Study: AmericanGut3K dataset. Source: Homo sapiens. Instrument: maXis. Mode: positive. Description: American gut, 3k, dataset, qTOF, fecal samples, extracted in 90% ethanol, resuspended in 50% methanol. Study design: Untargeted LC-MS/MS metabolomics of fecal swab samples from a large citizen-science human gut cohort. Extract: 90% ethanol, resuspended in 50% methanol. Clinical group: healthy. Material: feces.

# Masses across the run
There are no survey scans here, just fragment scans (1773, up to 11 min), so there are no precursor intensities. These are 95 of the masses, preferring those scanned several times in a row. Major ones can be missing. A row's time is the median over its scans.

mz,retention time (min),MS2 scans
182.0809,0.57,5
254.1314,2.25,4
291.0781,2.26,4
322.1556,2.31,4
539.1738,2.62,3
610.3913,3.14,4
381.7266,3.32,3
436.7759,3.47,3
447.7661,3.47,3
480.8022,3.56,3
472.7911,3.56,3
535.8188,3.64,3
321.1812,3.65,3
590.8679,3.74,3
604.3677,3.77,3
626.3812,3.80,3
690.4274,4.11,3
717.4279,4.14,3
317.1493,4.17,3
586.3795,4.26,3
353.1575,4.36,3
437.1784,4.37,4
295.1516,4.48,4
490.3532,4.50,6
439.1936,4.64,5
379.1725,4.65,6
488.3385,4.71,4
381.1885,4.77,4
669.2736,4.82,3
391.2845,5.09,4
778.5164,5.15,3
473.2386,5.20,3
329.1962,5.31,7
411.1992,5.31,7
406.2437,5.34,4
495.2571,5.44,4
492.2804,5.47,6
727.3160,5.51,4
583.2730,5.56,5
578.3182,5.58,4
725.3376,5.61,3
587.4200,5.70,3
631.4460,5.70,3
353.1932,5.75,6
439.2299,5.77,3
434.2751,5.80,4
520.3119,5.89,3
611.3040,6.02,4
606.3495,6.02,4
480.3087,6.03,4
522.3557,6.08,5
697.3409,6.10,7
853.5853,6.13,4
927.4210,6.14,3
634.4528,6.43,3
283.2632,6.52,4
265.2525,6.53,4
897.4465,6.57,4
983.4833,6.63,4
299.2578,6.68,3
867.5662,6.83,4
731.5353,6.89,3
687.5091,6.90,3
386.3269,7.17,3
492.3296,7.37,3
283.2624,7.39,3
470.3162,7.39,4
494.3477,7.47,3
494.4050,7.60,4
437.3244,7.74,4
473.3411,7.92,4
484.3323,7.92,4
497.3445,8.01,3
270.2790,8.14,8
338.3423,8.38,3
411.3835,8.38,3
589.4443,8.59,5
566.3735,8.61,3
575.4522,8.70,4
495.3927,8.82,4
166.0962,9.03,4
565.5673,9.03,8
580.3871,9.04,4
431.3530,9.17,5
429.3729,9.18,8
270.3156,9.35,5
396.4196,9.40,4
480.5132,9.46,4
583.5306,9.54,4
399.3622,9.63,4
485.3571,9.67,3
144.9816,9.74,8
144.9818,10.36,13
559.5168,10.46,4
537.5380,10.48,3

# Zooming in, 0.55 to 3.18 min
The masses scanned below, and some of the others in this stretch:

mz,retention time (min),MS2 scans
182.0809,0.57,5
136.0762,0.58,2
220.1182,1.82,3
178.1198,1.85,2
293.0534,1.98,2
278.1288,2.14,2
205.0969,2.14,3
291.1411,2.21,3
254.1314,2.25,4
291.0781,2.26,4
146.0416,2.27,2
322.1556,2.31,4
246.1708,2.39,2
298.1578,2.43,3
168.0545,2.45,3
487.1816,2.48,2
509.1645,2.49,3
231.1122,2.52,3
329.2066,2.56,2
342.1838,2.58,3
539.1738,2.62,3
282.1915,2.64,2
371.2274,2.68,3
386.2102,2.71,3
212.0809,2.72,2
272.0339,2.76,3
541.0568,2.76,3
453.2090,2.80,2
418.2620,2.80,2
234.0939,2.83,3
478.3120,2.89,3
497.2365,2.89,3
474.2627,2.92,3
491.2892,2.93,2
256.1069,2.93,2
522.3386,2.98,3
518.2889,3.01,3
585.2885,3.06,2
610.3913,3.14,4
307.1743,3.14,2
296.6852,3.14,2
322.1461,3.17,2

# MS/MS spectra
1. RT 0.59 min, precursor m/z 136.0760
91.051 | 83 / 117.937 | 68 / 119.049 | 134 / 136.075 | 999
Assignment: Mass differences fit NH3 to 119.049. Ion formula C8H10NO+; adduct and structure open. May be an in-source fragment.

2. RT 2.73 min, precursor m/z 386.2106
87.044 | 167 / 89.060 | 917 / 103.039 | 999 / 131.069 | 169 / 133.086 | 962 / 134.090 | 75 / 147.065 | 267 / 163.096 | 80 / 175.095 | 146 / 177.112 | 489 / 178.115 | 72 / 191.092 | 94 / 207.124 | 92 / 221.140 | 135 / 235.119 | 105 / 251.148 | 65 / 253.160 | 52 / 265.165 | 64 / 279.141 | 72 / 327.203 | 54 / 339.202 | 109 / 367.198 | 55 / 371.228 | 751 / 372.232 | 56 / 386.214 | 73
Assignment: Reads as magnesium adduct ion (MgC13H34N2O9+).

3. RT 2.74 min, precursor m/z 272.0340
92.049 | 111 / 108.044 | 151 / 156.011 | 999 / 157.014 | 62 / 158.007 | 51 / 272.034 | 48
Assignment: Ranked ion formulas (unconfirmed): C9H10N3O5S+, score 0.58. If right, neutral C9H9N3O5S, [M+H]+. Assuming C9H10N3O5S+: fragment formulas: 158.007 C5H4NO5+, 156.011 C6H6NO2S+, 108.044 C6H6NO+, 92.049 C6H6N+. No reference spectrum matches.

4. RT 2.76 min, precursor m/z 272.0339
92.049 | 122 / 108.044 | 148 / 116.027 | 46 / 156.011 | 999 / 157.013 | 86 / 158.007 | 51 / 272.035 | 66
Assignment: By mass alone: 92.049 C6H6N+. Ranked ion formulas (unconfirmed): C9H10N3O5S+, score 0.81. If right, neutral C9H9N3O5S, [M+H]+. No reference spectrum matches.

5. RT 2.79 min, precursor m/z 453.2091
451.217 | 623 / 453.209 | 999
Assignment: Best ion formula, uncertain: C24H31F2O6+. This scan alone may not settle the call.

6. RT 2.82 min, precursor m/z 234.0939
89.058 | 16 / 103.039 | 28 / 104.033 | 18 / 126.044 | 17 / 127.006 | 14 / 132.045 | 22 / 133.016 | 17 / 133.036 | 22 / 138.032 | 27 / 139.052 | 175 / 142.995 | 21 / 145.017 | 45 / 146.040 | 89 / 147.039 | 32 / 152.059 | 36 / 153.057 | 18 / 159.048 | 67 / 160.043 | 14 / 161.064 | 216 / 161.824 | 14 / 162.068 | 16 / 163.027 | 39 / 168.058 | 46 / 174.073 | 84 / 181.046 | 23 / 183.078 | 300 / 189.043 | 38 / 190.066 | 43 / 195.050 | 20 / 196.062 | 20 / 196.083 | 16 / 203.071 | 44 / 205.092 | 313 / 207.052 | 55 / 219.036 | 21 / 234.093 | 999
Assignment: Mass differences fit C2H4O2 to 174.073. No confident formula. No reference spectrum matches.

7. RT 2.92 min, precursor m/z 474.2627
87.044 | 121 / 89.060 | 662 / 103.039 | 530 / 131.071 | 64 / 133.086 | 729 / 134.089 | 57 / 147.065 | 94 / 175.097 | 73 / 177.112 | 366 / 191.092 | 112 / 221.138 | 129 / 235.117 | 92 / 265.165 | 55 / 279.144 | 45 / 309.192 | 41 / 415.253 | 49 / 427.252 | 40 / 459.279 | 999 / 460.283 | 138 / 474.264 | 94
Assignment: By mass alone: 131.071 C6H11O3+, 103.039 C4H7O3+, 89.060 C4H9O2+, 87.044 C4H7O2+. Possible markers: 89.060 (polyethylene glycol unit). No confident formula. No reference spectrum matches.

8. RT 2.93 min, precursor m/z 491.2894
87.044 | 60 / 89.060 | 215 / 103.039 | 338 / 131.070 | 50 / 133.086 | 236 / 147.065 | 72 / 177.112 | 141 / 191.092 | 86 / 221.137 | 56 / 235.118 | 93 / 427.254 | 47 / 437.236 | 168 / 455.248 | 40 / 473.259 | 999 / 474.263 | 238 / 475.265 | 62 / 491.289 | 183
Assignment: Best ion formula, uncertain: C28H44O5P+. This spectrum alone may not be enough to confirm it.

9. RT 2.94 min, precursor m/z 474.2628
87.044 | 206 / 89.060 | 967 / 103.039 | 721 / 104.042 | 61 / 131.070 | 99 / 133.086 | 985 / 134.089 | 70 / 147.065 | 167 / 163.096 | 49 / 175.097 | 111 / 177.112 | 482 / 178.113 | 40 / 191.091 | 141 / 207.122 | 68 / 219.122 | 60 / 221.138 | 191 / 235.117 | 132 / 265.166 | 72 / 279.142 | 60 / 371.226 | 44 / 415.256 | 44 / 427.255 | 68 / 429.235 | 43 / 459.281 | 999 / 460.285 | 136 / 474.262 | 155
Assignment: By mass alone: 103.039 C4H7O3+, 89.060 C4H9O2+, 87.044 C4H7O2+. Possible markers: 89.060 (polyethylene glycol unit). No confident formula. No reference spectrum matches.

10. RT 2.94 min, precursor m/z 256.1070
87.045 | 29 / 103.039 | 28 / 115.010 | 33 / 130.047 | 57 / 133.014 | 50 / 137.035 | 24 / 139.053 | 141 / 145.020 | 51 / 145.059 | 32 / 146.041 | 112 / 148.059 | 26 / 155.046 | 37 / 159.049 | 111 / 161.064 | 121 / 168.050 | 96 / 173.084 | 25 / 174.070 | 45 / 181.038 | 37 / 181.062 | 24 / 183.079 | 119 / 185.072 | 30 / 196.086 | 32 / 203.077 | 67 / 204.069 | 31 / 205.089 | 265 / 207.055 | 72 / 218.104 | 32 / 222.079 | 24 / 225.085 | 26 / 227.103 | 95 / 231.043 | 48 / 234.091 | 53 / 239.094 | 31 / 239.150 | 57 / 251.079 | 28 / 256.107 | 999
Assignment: Mass differences fit C2H4O2 to 196.086. By mass alone: 103.039 C4H7O3+, 87.045 C4H7O2+. No confident formula. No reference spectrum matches.

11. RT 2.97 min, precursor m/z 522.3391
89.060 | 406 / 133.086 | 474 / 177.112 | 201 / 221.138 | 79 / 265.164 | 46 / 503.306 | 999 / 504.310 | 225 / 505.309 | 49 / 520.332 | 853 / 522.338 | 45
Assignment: Best ion formula, uncertain: C22H50NO12+. What was isolated is the M+2 isotope of that ion.

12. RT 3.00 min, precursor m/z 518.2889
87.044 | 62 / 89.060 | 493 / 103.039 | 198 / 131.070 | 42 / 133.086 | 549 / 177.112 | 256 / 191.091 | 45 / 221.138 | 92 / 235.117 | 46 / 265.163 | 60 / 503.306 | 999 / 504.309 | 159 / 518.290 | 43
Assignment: By mass alone: 103.039 C4H7O3+, 89.060 C4H9O2+, 87.044 C4H7O2+. Possible markers: 89.060 (polyethylene glycol unit). No confident formula. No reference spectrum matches.

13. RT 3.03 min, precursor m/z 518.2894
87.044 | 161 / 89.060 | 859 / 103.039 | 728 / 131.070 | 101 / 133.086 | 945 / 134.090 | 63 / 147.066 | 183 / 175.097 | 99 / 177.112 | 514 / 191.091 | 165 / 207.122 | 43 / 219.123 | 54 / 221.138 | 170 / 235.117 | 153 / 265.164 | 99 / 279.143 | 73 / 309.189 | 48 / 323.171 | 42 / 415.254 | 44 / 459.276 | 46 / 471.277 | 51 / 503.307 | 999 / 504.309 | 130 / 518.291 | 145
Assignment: By mass alone: 131.070 C6H11O3+, 103.039 C4H7O3+, 89.060 C4H9O2+, 87.044 C4H7O2+. Possible markers: 89.060 (polyethylene glycol unit). No confident formula. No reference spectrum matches.

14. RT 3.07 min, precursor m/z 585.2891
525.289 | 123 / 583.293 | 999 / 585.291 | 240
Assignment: Best ion formula, uncertain: C24H50KO13+. This ion alone may not settle the call. Much of the strong signal is not assigned to this ion.

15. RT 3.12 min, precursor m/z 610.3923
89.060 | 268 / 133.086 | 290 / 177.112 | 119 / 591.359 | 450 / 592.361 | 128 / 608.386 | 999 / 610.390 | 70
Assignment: By mass alone: 89.060 C4H9O2+. Possible markers: 89.060 (polyethylene glycol unit). No confident formula. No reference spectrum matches.

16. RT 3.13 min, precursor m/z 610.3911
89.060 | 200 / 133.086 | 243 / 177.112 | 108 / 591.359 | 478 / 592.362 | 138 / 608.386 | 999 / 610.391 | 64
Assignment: By mass alone: 89.060 C4H9O2+. Possible markers: 89.060 (polyethylene glycol unit). No confident formula. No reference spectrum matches.

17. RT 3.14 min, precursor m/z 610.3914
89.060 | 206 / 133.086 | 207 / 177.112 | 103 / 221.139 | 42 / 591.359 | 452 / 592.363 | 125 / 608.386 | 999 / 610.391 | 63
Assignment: By mass alone: 89.060 C4H9O2+. Possible markers: 89.060 (polyethylene glycol unit). No confident formula. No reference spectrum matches.

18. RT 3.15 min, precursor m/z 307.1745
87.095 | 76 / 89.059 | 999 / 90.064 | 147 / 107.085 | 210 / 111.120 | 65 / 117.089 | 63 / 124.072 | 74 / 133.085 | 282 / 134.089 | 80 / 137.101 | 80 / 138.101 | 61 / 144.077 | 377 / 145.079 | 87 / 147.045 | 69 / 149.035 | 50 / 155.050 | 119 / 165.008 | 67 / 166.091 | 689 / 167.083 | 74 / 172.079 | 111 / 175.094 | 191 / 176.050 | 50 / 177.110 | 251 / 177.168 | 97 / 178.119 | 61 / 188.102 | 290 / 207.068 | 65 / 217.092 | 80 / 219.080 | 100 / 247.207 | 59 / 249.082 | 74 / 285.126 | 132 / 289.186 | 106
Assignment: By mass alone: 107.085 C8H11+, 89.059 C4H9O2+. Possible markers: 89.059 (polyethylene glycol unit). No confident formula. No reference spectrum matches.

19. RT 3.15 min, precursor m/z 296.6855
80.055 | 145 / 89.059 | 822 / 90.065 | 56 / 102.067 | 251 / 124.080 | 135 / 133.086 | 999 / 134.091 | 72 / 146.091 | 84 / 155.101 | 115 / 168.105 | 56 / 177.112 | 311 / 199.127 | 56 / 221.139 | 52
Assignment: By mass alone: 89.059 C4H9O2+. Possible markers: 89.059 (polyethylene glycol unit). No confident formula. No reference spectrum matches.

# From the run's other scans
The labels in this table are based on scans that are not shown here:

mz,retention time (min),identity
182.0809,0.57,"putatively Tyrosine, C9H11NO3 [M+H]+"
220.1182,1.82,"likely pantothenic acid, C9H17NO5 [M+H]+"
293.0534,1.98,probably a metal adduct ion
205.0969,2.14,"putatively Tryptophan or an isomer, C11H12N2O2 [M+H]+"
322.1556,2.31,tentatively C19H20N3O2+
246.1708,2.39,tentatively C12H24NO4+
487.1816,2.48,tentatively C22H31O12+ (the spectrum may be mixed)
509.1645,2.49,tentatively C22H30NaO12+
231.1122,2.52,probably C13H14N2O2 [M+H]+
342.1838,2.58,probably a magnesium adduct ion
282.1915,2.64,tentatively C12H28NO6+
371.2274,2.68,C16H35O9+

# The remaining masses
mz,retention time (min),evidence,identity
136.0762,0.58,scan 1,probably C8H10NO+
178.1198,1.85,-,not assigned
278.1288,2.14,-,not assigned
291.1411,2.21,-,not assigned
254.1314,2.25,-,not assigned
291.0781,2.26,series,"probably an ethoxylated polymer, in a series 44.026 Da apart in neutral mass"
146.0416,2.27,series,"probably an ethoxylated polymer, in a series 44.026 Da apart in neutral mass"
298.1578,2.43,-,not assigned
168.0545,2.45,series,"probably an ethoxylated polymer, in a series 44.026 Da apart in neutral mass"
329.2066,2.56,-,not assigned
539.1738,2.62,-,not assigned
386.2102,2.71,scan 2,probably a magnesium adduct ion
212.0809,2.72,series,"probably an ethoxylated polymer, in a series 44.026 Da apart in neutral mass"
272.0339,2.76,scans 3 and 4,not assigned
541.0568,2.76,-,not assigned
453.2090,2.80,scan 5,"tentatively C24H31F2O6+, in a PEG-type series, so probably a contaminant"
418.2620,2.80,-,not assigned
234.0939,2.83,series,"probably an ethoxylated polymer, in a series 44.026 Da apart in neutral mass"
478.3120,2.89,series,"probably an ethoxylated polymer, in a series 44.026 Da apart in neutral mass"
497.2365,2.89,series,"probably an ethoxylated polymer, in a series 44.026 Da apart in neutral mass"
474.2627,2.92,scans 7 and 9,not assigned
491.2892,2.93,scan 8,tentatively C28H44O5P+
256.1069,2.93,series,"probably an ethoxylated polymer, in a series 44.026 Da apart in neutral mass"
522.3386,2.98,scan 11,"perhaps an isotope peak of C22H50NO12+, in a PEG-type series, so probably a contaminant"
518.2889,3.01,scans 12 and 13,not assigned
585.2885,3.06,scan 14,"tentatively C24H50KO13+ (the spectrum may be mixed), in a PEG-type series, so probably a contaminant"
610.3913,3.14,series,"probably an ethoxylated polymer, in a series 44.026 Da apart in neutral mass"
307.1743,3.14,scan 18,not assigned
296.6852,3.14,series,"probably an ethoxylated polymer, in a series 44.026 Da apart in neutral mass"
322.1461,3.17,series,"probably an ethoxylated polymer, in a series 44.026 Da apart in neutral mass"